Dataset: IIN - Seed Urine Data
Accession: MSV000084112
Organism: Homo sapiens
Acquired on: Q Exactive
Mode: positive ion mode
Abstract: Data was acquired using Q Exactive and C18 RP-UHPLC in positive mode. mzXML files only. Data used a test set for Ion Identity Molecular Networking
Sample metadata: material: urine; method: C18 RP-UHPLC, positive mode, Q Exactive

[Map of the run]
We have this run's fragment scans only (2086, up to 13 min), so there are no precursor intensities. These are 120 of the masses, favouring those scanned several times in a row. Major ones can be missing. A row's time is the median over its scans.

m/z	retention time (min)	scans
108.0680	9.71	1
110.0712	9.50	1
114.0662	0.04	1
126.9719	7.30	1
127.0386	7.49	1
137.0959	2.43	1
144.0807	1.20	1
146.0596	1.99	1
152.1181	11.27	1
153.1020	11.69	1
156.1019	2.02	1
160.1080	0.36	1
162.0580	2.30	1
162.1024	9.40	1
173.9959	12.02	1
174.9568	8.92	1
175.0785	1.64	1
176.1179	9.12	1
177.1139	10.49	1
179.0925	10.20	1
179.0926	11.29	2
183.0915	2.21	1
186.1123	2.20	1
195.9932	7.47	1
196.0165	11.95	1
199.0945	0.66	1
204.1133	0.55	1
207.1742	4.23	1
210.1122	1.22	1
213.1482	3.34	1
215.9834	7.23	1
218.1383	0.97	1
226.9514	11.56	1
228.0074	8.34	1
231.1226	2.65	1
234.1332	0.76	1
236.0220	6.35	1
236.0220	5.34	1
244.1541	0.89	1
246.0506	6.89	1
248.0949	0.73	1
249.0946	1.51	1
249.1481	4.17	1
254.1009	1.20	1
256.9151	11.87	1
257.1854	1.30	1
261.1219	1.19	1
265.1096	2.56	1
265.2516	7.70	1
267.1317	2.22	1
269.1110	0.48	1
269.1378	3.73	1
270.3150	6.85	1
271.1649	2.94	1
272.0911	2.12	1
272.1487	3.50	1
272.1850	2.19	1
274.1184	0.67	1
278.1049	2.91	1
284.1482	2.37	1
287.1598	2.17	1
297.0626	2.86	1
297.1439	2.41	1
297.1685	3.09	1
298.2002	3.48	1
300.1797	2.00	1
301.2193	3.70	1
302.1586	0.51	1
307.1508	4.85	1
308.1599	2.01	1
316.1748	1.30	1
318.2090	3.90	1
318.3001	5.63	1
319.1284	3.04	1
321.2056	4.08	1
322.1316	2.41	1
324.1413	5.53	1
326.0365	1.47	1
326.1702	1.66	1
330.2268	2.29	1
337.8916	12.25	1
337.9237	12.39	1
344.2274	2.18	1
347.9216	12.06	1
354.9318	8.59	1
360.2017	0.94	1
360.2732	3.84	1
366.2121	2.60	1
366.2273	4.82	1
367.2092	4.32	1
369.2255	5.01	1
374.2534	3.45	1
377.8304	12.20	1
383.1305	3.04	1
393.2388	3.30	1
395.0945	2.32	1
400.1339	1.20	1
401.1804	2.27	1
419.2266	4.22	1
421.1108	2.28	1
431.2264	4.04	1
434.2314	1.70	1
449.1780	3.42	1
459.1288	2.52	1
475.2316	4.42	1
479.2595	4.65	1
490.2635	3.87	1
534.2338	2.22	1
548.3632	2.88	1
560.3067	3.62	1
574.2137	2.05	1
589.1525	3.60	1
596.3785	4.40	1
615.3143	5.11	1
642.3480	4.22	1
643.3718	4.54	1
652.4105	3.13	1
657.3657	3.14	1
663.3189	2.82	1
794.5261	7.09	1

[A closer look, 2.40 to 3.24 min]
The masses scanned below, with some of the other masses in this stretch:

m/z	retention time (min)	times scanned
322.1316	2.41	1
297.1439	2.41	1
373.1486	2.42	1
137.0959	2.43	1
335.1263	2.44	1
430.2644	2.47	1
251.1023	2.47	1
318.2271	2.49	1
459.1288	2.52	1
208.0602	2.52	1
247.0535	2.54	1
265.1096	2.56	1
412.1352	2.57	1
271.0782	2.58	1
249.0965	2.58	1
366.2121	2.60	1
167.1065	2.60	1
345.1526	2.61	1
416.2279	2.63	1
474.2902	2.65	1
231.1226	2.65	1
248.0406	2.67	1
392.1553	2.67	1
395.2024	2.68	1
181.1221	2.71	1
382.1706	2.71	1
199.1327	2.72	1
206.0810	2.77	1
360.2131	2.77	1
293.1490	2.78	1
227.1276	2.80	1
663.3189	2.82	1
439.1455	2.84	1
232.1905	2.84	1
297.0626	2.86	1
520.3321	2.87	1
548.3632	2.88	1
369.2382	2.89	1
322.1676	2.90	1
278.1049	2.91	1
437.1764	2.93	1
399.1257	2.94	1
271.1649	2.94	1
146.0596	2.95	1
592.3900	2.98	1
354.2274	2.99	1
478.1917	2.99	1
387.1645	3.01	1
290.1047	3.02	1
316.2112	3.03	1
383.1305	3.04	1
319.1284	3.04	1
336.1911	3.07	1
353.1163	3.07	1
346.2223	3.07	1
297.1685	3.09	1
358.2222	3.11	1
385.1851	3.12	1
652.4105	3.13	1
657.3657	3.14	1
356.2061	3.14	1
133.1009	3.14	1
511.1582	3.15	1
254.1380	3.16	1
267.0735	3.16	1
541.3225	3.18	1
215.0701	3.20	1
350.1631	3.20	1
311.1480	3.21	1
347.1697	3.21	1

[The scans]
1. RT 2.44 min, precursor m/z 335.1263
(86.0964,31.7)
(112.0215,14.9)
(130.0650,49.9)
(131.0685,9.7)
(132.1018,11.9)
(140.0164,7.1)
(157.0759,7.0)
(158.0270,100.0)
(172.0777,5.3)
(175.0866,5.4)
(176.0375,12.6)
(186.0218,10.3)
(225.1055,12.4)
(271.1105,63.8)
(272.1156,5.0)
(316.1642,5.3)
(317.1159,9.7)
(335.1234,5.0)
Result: Likely formula C13H22N2O6S ([M+H]+, ion C13H23N2O6S+). Estimated probability 0.95. Likely class: Carboxylic acids and derivatives.
Fragment ions:
- 86.0964 C5H12N+
- 112.0215 C5H6NS+
- 130.0650 C9H8N+
- 132.1018 C6H14NO2+
- 140.0164 C6H6NOS+
- 157.0759 C10H9N2+
- 158.0270 C6H8NO2S+
- 175.0866 C10H11N2O+
- 176.0375 C6H10NO3S+
- 186.0218 C7H8NO3S+
- 225.1055 C11H17N2OS+
- 271.1105 C12H19N2O3S+
- 317.1159 C13H21N2O5S+
- 335.1234 precursor

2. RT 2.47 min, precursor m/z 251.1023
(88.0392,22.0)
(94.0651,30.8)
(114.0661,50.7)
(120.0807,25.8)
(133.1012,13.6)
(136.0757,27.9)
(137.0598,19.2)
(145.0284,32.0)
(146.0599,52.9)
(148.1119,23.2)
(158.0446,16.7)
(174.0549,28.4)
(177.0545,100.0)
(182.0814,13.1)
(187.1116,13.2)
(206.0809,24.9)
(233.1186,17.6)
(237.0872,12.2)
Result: Likely formula C12H14N2O4 ([M+H]+, ion C12H15N2O4+). Estimated probability 0.84.
Fragment ions:
- 88.0392 C3H6NO2+
- 94.0651 C6H8N+
- 120.0807 C8H10N+
- 133.1012 C10H13+
- 136.0757 C8H10NO+
- 137.0598 C8H9O2+
- 145.0284 C9H5O2+
- 146.0599 C9H8NO+
- 148.1119 C10H14N+
- 158.0446 C6H8NO4+
- 174.0549 C10H8NO2+
- 177.0545 C10H9O3+
- 182.0814 C9H12NO3+
- 206.0809 C11H12NO3+
- 237.0872 C11H13N2O4+

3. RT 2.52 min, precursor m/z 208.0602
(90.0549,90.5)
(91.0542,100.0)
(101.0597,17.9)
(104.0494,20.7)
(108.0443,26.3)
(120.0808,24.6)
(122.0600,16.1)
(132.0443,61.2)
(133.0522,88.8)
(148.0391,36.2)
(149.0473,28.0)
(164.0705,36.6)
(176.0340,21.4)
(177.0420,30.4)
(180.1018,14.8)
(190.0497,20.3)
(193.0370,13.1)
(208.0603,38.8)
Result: The ion is C10H10NO4+. Estimated probability 1.00.
Fragment ions:
- 91.0542 C7H7+
- 104.0494 C7H6N+
- 108.0443 C6H6NO+
- 120.0808 C8H10N+
- 122.0600 C7H8NO+
- 132.0443 C8H6NO+
- 133.0522 C8H7NO+•
- 148.0391 C8H6NO2+
- 149.0473 C8H7NO2+•
- 164.0705 C9H10NO2+
- 176.0340 C9H6NO3+
- 177.0420 C9H7NO3+•
- 190.0497 C10H8NO3+
- 193.0370 C9H7NO4+•
- 208.0603 precursor

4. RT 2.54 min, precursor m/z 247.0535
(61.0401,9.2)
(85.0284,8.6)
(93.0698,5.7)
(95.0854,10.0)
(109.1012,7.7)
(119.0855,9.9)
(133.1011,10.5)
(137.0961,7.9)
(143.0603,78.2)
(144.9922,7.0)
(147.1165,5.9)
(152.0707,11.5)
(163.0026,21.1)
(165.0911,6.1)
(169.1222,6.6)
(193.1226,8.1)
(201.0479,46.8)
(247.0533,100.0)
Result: Precursor loses CH2O2 to 201.0479. Tentative formulas, best first: C12H11N2O2S+, score 0.90. Assuming C12H11N2O2S+: fragment formulas: 201.0479 C11H9N2S+, 143.0603 C9H7N2+, 119.0855 C9H11+, 85.0284 C4H5O2+.

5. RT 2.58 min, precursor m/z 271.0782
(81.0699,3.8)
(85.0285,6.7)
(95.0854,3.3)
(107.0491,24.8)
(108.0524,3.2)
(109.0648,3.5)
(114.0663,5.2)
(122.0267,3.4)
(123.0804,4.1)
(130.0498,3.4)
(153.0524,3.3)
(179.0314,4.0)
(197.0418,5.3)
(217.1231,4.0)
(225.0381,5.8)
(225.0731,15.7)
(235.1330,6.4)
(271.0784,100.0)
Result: Likely formula C10H16O7 ([M+Na]+, ion C10H16NaO7+). Estimated probability 0.95.
Fragment ions:
- 81.0699 C6H9+
- 85.0285 C4H5O2+
- 95.0854 C7H11+
- 107.0491 C7H7O+
- 109.0648 C7H9O+
- 123.0804 C8H11O+
- 153.0524 C6H10NaO3+
- 179.0314 C7H8NaO4+
- 197.0418 C7H10NaO5+
- 225.0731 C9H14NaO5+
- 271.0784 precursor
Possible structures for C10H16O7 [M+Na]+ (probability):
- CCOC(=O)CC(O)(CC(=O)OCC)C(=O)O, p=0.26
- 5-ethoxy-3-ethoxycarbonyl-3-hydroxy-5-oxopentanoic acid, CCOC(=O)CC(O)(CC(=O)O)C(=O)OCC, p=0.12
- other, p=0.62

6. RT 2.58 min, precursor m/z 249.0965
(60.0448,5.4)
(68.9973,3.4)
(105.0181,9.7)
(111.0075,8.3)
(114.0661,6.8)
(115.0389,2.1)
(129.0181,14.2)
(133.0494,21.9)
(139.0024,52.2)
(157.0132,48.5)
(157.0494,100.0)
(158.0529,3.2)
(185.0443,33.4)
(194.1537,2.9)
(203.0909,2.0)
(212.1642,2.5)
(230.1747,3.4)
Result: Appears at about the same time as scan 5, and the two masses fit one molecule, C10H16O7, as [M+Na]+ there and [M+H]+ here. So this ion is probably C10H17O7+.
Fragment ions:
- 105.0181 C3H5O4+
- 111.0075 C5H3O3+
- 129.0181 C5H5O4+
- 133.0494 C5H9O4+
- 157.0494 C7H9O4+
- 185.0443 C8H9O5+

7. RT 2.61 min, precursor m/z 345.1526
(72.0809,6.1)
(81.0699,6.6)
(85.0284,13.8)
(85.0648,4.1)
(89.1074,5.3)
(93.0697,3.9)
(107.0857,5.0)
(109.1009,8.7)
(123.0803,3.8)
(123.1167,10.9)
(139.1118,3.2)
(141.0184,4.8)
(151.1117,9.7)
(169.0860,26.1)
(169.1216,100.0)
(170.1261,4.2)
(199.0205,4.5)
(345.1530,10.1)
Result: Likely formula C16H24O8 ([M+H]+, ion C16H25O8+). Estimated probability 0.93.
Fragment ions:
- 81.0699 C6H9+
- 85.0284 C4H5O2+
- 85.0648 C5H9O+
- 107.0857 C8H11+
- 109.1009 C8H13+
- 123.1167 C9H15+
- 141.0184 C6H5O4+
- 151.1117 C10H15O+
- 169.0860 C9H13O3+
- 169.1216 C10H17O2+
- 345.1530 precursor

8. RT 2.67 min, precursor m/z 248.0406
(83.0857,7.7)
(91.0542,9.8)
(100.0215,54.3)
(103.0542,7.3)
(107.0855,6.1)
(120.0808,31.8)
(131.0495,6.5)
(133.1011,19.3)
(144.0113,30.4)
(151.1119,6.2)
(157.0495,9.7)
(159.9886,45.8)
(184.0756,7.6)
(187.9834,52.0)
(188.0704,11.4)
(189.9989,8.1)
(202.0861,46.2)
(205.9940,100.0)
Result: Ion formula probably C9H14NO3S2+. Estimated probability 0.59.
Fragment ions:
- 83.0857 C6H11+
- 91.0542 C7H7+
- 100.0215 C4H6NS+
- 103.0542 C8H7+
- 107.0855 C8H11+
- 120.0808 C8H10N+
- 131.0495 C9H7O+
- 144.0113 C5H6NO2S+
- 159.9886 C5H6NOS2+
- 187.9834 C6H6NO2S2+
- 189.9989 C6H8NO2S2+
- 205.9940 C6H8NO3S2+

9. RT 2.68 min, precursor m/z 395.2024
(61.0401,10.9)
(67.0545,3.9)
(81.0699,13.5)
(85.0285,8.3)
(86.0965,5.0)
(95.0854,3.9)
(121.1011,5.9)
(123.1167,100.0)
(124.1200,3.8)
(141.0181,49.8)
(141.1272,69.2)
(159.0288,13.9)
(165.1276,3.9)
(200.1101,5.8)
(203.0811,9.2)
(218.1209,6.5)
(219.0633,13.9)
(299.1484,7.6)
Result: Low-mass fragments fit 159.0288 C6H7O5+, 141.1272 C9H17O+, 141.0181 C6H5O4+, 123.1167 C9H15+, 121.1011 C9H13+, 86.0965 C5H12N+, 85.0285 C4H5O2+, 81.0699 C6H9+.

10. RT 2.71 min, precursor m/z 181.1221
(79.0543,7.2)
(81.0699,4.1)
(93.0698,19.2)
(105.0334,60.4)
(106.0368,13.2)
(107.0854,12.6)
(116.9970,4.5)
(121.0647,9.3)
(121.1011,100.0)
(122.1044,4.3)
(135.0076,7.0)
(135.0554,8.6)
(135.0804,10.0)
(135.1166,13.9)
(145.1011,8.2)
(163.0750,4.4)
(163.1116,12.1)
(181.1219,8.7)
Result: The ion is C11H17O2+. Estimated probability 1.00.
Fragment ions:
- 79.0543 C6H7+
- 81.0699 C6H9+
- 93.0698 C7H9+
- 107.0854 C8H11+
- 121.0647 C8H9O+
- 121.1011 C9H13+
- 135.0804 C9H11O+
- 135.1166 C10H15+
- 145.1011 C11H13+
- 163.1116 C11H15O+
- 181.1219 precursor

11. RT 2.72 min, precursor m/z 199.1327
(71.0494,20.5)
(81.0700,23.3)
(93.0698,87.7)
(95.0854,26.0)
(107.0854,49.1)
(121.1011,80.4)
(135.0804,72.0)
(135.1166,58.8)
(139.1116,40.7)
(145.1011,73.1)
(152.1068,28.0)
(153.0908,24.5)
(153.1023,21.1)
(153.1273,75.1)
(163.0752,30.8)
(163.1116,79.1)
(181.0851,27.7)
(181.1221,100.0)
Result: The ion is C11H19O3+. Estimated probability 1.00.
Fragment ions:
- 71.0494 C4H7O+
- 81.0700 C6H9+
- 93.0698 C7H9+
- 95.0854 C7H11+
- 107.0854 C8H11+
- 121.1011 C9H13+
- 135.0804 C9H11O+
- 135.1166 C10H15+
- 139.1116 C9H15O+
- 145.1011 C11H13+
- 153.0908 C9H13O2+
- 153.1273 C10H17O+
- 163.1116 C11H15O+
- 181.1221 C11H17O2+

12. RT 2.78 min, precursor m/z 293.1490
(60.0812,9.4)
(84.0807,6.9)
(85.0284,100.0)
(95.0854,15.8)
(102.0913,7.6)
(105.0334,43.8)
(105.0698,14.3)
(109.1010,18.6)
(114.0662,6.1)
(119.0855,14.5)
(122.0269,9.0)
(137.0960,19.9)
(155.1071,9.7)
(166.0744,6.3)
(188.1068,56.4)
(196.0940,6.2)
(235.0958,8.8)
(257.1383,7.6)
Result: Likely formula C15H20N2O4 ([M+H]+, ion C15H21N2O4+). Estimated probability 0.71.
Fragment ions:
- 60.0812 C3H10N+
- 84.0807 C5H10N+
- 85.0284 C4H5O2+
- 95.0854 C7H11+
- 102.0913 C5H12NO+
- 105.0334 C7H5O+
- 105.0698 C8H9+
- 109.1010 C8H13+
- 119.0855 C9H11+
- 137.0960 C9H13O+
- 155.1071 C9H15O2+
- 188.1068 C12H14NO+
- 235.0958 C13H15O4+

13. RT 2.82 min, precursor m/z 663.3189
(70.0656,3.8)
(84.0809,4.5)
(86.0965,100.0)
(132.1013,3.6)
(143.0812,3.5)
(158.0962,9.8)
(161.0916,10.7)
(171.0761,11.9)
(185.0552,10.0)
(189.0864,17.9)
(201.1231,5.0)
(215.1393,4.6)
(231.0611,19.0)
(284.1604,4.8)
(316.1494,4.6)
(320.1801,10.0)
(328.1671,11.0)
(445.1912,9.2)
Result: Likely formula C27H46N6O13 ([M+H]+, ion C27H47N6O13+). Estimated probability 0.96.
Fragment ions:
- 84.0809 C5H10N+
- 86.0965 C5H12N+
- 158.0962 C11H12N+
- 161.0916 C6H13N2O3+
- 171.0761 C7H11N2O3+
- 185.0552 C7H9N2O4+
- 189.0864 C7H13N2O4+
- 201.1231 C9H17N2O3+
- 215.1393 C10H19N2O3+
- 231.0611 C8H11N2O6+
- 284.1604 C13H22N3O4+
- 316.1494 C13H22N3O6+

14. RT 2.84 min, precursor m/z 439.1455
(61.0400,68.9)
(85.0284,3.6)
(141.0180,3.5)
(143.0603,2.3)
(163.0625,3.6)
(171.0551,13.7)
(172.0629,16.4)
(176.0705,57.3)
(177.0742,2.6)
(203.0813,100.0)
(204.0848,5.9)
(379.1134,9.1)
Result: Tentative formulas, best first: C18H23N4O9+, score 0.58. Top candidate: [M+H]+ of C18H22N4O9. Assuming C18H23N4O9+: assigned ions: 379.1134 C17H19N2O8+, 203.0813 C11H11N2O2+, 176.0705 C10H10NO2+, 171.0551 C10H7N2O+.

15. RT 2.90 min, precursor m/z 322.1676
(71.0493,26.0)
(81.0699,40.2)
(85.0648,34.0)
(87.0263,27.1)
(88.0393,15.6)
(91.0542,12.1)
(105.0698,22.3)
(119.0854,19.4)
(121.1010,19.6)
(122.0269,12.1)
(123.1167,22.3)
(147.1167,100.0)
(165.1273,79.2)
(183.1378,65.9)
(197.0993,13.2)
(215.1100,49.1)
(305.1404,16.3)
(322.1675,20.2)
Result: Likely formula C14H27NO5S ([M+H]+, ion C14H28NO5S+). Estimated probability 0.99. Likely class: Carboxylic acids and derivatives.
Fragment ions:
- 71.0493 C4H7O+
- 81.0699 C6H9+
- 85.0648 C5H9O+
- 87.0263 C4H7S+
- 88.0393 C3H6NO2+
- 91.0542 C7H7+
- 105.0698 C8H9+
- 119.0854 C9H11+
- 121.1010 C9H13+
- 122.0269 C3H8NO2S+
- 123.1167 C9H15+
- 147.1167 C11H15+
- 165.1273 C11H17O+
- 183.1378 C11H19O2+
- 197.0993 C11H17OS+
- 215.1100 C11H19O2S+
- 305.1404 C14H25O5S+
- 322.1675 precursor

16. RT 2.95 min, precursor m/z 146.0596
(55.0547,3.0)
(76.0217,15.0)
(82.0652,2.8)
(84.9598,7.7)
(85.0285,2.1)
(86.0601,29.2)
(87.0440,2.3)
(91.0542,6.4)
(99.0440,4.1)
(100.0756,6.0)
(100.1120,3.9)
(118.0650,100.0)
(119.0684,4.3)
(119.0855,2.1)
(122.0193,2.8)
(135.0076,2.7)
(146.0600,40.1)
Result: The ion is C9H8NO+. Estimated probability 1.00.
Fragment ions:
- 91.0542 C7H7+
- 118.0650 C8H8N+
- 146.0600 precursor

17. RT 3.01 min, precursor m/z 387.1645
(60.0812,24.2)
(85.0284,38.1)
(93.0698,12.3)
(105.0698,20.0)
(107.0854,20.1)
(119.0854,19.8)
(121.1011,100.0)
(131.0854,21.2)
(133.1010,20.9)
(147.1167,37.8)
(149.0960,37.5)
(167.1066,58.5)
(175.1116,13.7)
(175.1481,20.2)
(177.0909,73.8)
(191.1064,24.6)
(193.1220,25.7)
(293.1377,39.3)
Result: The ion is C18H27O9+. This ion alone may not settle the call. Estimated probability 0.92.
Fragment ions:
- 85.0284 C4H5O2+
- 93.0698 C7H9+
- 105.0698 C8H9+
- 107.0854 C8H11+
- 119.0854 C9H11+
- 121.1011 C9H13+
- 131.0854 C10H11+
- 133.1010 C10H13+
- 147.1167 C11H15+
- 149.0960 C10H13O+
- 167.1066 C10H15O2+
- 175.1116 C12H15O+
- 175.1481 C13H19+
- 177.0909 C11H13O2+
- 191.1064 C12H15O2+
- 193.1220 C12H17O2+
- 293.1377 C16H21O5+

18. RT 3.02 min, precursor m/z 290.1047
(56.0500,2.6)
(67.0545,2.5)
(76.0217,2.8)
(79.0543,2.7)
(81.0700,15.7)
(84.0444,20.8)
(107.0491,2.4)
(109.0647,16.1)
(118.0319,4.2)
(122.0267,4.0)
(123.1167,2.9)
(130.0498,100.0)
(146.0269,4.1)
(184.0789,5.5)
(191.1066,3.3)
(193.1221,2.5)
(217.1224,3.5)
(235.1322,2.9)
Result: Tentative formulas, best first: C12H20NO5S+, score 0.61. Top candidate: [M+H]+ of C12H19NO5S. Assuming C12H20NO5S+: assigned product ions: 184.0789 C9H14NOS+, 146.0269 C5H8NO2S+, 130.0498 C5H8NO3+, 118.0319 C4H8NOS+, 109.0647 C7H9O+, 84.0444 C4H6NO+, 81.0700 C6H9+.

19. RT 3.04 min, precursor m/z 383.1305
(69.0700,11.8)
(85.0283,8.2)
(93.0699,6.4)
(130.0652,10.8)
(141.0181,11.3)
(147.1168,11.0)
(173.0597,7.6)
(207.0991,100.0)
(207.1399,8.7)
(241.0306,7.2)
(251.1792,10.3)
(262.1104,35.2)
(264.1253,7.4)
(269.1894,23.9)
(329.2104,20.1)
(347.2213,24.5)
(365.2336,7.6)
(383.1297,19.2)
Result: Likely formula C16H24O9 ([M+Na]+, ion C16H24NaO9+). Estimated probability 0.92.
Fragment ions:
- 69.0700 C5H9+
- 85.0283 C4H5O2+
- 93.0699 C7H9+
- 141.0181 C6H5O4+
- 147.1168 C11H15+
- 173.0597 C11H9O2+
- 207.0991 C10H16NaO3+
- 383.1297 precursor

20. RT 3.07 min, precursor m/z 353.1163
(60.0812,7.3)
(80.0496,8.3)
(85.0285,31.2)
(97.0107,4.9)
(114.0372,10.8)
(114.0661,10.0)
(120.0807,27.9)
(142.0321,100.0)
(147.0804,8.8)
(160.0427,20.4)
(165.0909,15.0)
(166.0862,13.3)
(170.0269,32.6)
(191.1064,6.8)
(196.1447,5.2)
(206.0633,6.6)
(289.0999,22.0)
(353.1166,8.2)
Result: The ion is C16H21N2O5S+. Estimated probability 0.95. Likely class: Carboxylic acids and derivatives.
Fragment ions:
- 60.0812 C3H10N+
- 80.0496 C5H6N+
- 85.0285 C4H5O2+
- 97.0107 C5H5S+
- 114.0372 C5H8NS+
- 120.0807 C8H10N+
- 142.0321 C6H8NOS+
- 147.0804 C10H11O+
- 160.0427 C6H10NO2S+
- 165.0909 C10H13O2+
- 166.0862 C9H12NO2+
- 170.0269 C7H8NO2S+
- 191.1064 C12H15O2+
- 206.0633 C11H12NOS+
- 289.0999 C15H17N2O2S+
- 353.1166 precursor
Possible structures for C16H22N2O6S [M+H-H2O]+ (probability):
- O=C(O)CCC(O)NC(CS)C(=O)NC(Cc1ccccc1)C(=O)O (in silico), p=0.13
- other, p=0.87

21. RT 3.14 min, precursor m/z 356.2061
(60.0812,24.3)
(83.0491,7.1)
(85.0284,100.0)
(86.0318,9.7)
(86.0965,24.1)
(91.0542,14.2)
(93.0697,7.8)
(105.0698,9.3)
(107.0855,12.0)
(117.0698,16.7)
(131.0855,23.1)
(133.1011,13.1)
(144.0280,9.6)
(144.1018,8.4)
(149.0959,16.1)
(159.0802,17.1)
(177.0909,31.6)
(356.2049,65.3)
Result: Fragments are those of a acylcarnitine. Mass fits CAR 11:3;O2, C18H29NO6, as [M+H]+.
Fragment ions:
- 60.0812 C3H10N+
- 83.0491 C5H7O+
- 85.0284 C4H5O2+
- 86.0965 C5H12N+
- 91.0542 C7H7+
- 93.0697 C7H9+
- 105.0698 C8H9+
- 107.0855 C8H11+
- 117.0698 C9H9+
- 131.0855 C10H11+
- 133.1011 C10H13+
- 144.1018 C7H14NO2+
- 149.0959 C10H13O+
- 159.0802 C11H11O+
- 177.0909 C11H13O2+
- 356.2049 precursor

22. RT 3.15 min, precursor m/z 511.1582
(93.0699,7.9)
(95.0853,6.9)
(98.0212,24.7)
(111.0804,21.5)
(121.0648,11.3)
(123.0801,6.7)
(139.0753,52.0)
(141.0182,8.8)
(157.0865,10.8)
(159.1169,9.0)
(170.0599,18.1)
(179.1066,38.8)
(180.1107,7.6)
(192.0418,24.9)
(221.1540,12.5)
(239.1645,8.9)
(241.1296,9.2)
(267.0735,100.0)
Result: The ion is C26H24N4NaO6+. Estimated probability 0.92.
Fragment ions:
- 93.0699 C7H9+
- 95.0853 C7H11+
- 98.0212 C2H5NNaO2+
- 111.0804 C7H11O+
- 121.0648 C8H9O+
- 123.0801 C8H11O+
- 139.0753 C8H11O2+
- 141.0182 C6H5O4+
- 157.0865 C8H13O3+
- 159.1169 C12H15+
- 170.0599 C11H8NO+
- 179.1066 C11H15O2+
- 192.0418 C11H7NNaO+
- 241.1296 C10H17N4O3+
- 267.0735 C13H12N2NaO3+

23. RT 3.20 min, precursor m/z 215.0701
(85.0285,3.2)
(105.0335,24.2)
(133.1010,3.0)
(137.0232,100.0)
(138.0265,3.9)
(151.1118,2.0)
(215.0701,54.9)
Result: The ion is C13H11O3+. Estimated probability 1.00. Likely class: Benzene and substituted derivatives.
Fragment ions:
- 105.0335 C7H5O+
- 137.0232 C7H5O3+
- 215.0701 precursor

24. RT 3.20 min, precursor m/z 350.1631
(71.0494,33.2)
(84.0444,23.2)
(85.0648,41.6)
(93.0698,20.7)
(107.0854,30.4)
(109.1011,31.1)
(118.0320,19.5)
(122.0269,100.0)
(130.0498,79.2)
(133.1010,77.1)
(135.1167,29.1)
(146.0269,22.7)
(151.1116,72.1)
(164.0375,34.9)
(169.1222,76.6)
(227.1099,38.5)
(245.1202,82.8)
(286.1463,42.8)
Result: Likely formula C15H27NO6S ([M+H]+, ion C15H28NO6S+). Estimated probability 0.94.
Fragment ions:
- 71.0494 C4H7O+
- 84.0444 C4H6NO+
- 85.0648 C5H9O+
- 93.0698 C7H9+
- 107.0854 C8H11+
- 109.1011 C8H13+
- 118.0320 C4H8NOS+
- 122.0269 C3H8NO2S+
- 130.0498 C5H8NO3+
- 133.1010 C10H13+
- 135.1167 C10H15+
- 146.0269 C5H8NO2S+
- 151.1116 C10H15O+
- 164.0375 C5H10NO3S+
- 169.1222 C10H17O2+
- 227.1099 C12H19O2S+
- 245.1202 C12H21O3S+
- 286.1463 C14H24NO3S+

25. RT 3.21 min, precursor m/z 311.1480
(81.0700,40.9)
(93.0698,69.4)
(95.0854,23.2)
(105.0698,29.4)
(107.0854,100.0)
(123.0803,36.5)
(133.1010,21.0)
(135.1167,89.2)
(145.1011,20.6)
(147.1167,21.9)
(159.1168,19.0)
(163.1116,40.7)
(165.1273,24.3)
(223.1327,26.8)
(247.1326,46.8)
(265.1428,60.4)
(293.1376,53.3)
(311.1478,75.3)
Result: The ion is C16H23O6+. Estimated probability 1.00.
Fragment ions:
- 81.0700 C6H9+
- 93.0698 C7H9+
- 95.0854 C7H11+
- 105.0698 C8H9+
- 107.0854 C8H11+
- 123.0803 C8H11O+
- 133.1010 C10H13+
- 135.1167 C10H15+
- 145.1011 C11H13+
- 147.1167 C11H15+
- 159.1168 C12H15+
- 163.1116 C11H15O+
- 165.1273 C11H17O+
- 223.1327 C13H19O3+
- 247.1326 C15H19O3+
- 265.1428 C15H21O4+
- 293.1376 C16H21O5+
- 311.1478 precursor
Possible structures for C16H22O6 [M+H]+ (probability):
- CC1=C(C(=O)O)OC2OC3(C)CCC4C(C)CCC1C24OO3, p=0.18
- CC1CCC2C(C3CO3)C(=O)OC3OC4(C)CCC1C32OO4, p=0.09
- other, p=0.73

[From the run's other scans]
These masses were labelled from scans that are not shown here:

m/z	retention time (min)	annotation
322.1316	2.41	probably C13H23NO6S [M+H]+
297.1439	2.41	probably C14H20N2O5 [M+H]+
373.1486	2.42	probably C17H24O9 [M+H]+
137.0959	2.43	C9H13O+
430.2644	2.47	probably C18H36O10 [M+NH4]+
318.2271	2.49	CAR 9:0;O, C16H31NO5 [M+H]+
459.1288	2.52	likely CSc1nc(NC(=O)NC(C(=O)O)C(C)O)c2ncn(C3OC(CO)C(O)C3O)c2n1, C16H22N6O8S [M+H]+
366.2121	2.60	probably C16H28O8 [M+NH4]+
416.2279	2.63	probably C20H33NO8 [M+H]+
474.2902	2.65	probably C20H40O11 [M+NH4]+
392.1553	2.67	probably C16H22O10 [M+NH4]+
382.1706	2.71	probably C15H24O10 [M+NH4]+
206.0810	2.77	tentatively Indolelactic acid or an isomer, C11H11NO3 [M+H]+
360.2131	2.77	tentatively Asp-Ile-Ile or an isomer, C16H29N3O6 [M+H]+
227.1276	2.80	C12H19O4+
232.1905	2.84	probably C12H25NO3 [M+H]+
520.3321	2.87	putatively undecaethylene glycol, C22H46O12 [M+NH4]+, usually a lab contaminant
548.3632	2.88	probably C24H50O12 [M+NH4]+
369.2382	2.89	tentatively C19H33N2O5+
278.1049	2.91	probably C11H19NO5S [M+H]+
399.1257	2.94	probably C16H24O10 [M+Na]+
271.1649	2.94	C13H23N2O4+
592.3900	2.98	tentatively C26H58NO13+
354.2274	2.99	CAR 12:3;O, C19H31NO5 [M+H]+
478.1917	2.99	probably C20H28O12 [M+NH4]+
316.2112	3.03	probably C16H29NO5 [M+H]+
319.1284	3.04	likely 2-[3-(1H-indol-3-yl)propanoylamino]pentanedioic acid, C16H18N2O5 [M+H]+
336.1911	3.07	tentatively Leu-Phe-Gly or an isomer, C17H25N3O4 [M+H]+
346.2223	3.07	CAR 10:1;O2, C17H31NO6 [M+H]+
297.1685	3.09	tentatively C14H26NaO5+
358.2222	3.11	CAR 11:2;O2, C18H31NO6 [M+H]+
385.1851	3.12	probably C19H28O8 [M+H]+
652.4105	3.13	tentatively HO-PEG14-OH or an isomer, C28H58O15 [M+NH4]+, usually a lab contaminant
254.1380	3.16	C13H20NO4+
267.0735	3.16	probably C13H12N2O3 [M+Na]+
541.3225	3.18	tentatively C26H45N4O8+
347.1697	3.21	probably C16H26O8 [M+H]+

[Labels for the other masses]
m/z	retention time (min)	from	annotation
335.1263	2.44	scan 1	probably C13H22N2O6S [M+H]+
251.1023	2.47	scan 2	probably C12H14N2O4 [M+H]+
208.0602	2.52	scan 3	C10H10NO4+
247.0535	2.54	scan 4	unlabelled
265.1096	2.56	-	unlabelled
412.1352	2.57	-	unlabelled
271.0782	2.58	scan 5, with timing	probably [M+Na]+ of the molecule that gives 249.0965 (C10H16O7)
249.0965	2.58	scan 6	probably C10H16O7 [M+H]+
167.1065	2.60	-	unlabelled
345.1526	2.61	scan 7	probably C16H24O8 [M+H]+
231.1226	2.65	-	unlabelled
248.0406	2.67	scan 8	tentatively C9H14NO3S2+
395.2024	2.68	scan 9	unlabelled
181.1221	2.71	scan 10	C11H17O2+
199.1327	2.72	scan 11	C11H19O3+
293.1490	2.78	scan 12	probably C15H20N2O4 [M+H]+
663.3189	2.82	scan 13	probably C27H46N6O13 [M+H]+
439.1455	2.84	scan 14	unlabelled
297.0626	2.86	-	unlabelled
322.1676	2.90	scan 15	probably C14H27NO5S [M+H]+
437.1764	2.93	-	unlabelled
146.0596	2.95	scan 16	C9H8NO+
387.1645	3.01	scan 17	probably C18H27O9+
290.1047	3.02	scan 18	unlabelled
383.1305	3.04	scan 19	probably C16H24O9 [M+Na]+
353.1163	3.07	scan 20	C16H21N2O5S+
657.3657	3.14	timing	probably [M+Na]+ of the molecule that gives 652.4105 (tentatively HO-PEG14-OH or an isomer), usually a lab contaminant
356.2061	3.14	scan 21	CAR 11:3;O2, C18H29NO6 [M+H]+
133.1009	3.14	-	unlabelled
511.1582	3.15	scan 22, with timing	probably [2M+Na]+ of the molecule that gives 267.0735 (C13H12N2O3)
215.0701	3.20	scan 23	C13H11O3+
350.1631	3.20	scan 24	probably C15H27NO6S [M+H]+
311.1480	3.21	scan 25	C16H23O6+

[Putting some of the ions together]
- At 2.58 min, 2 masses probably come from one molecule, C10H16O7: 249.0965 [M+H]+ and 271.0782 [M+Na]+.
- At 3.13 min, 2 masses probably come from one molecule, tentatively HO-PEG14-OH or an isomer (C28H58O15), usually a lab contaminant: 652.4105 [M+NH4]+ and 657.3657 [M+Na]+.
- At 3.16 min, 2 masses probably come from one molecule, C13H12N2O3: 267.0735 [M+Na]+ and 511.1582 [2M+Na]+.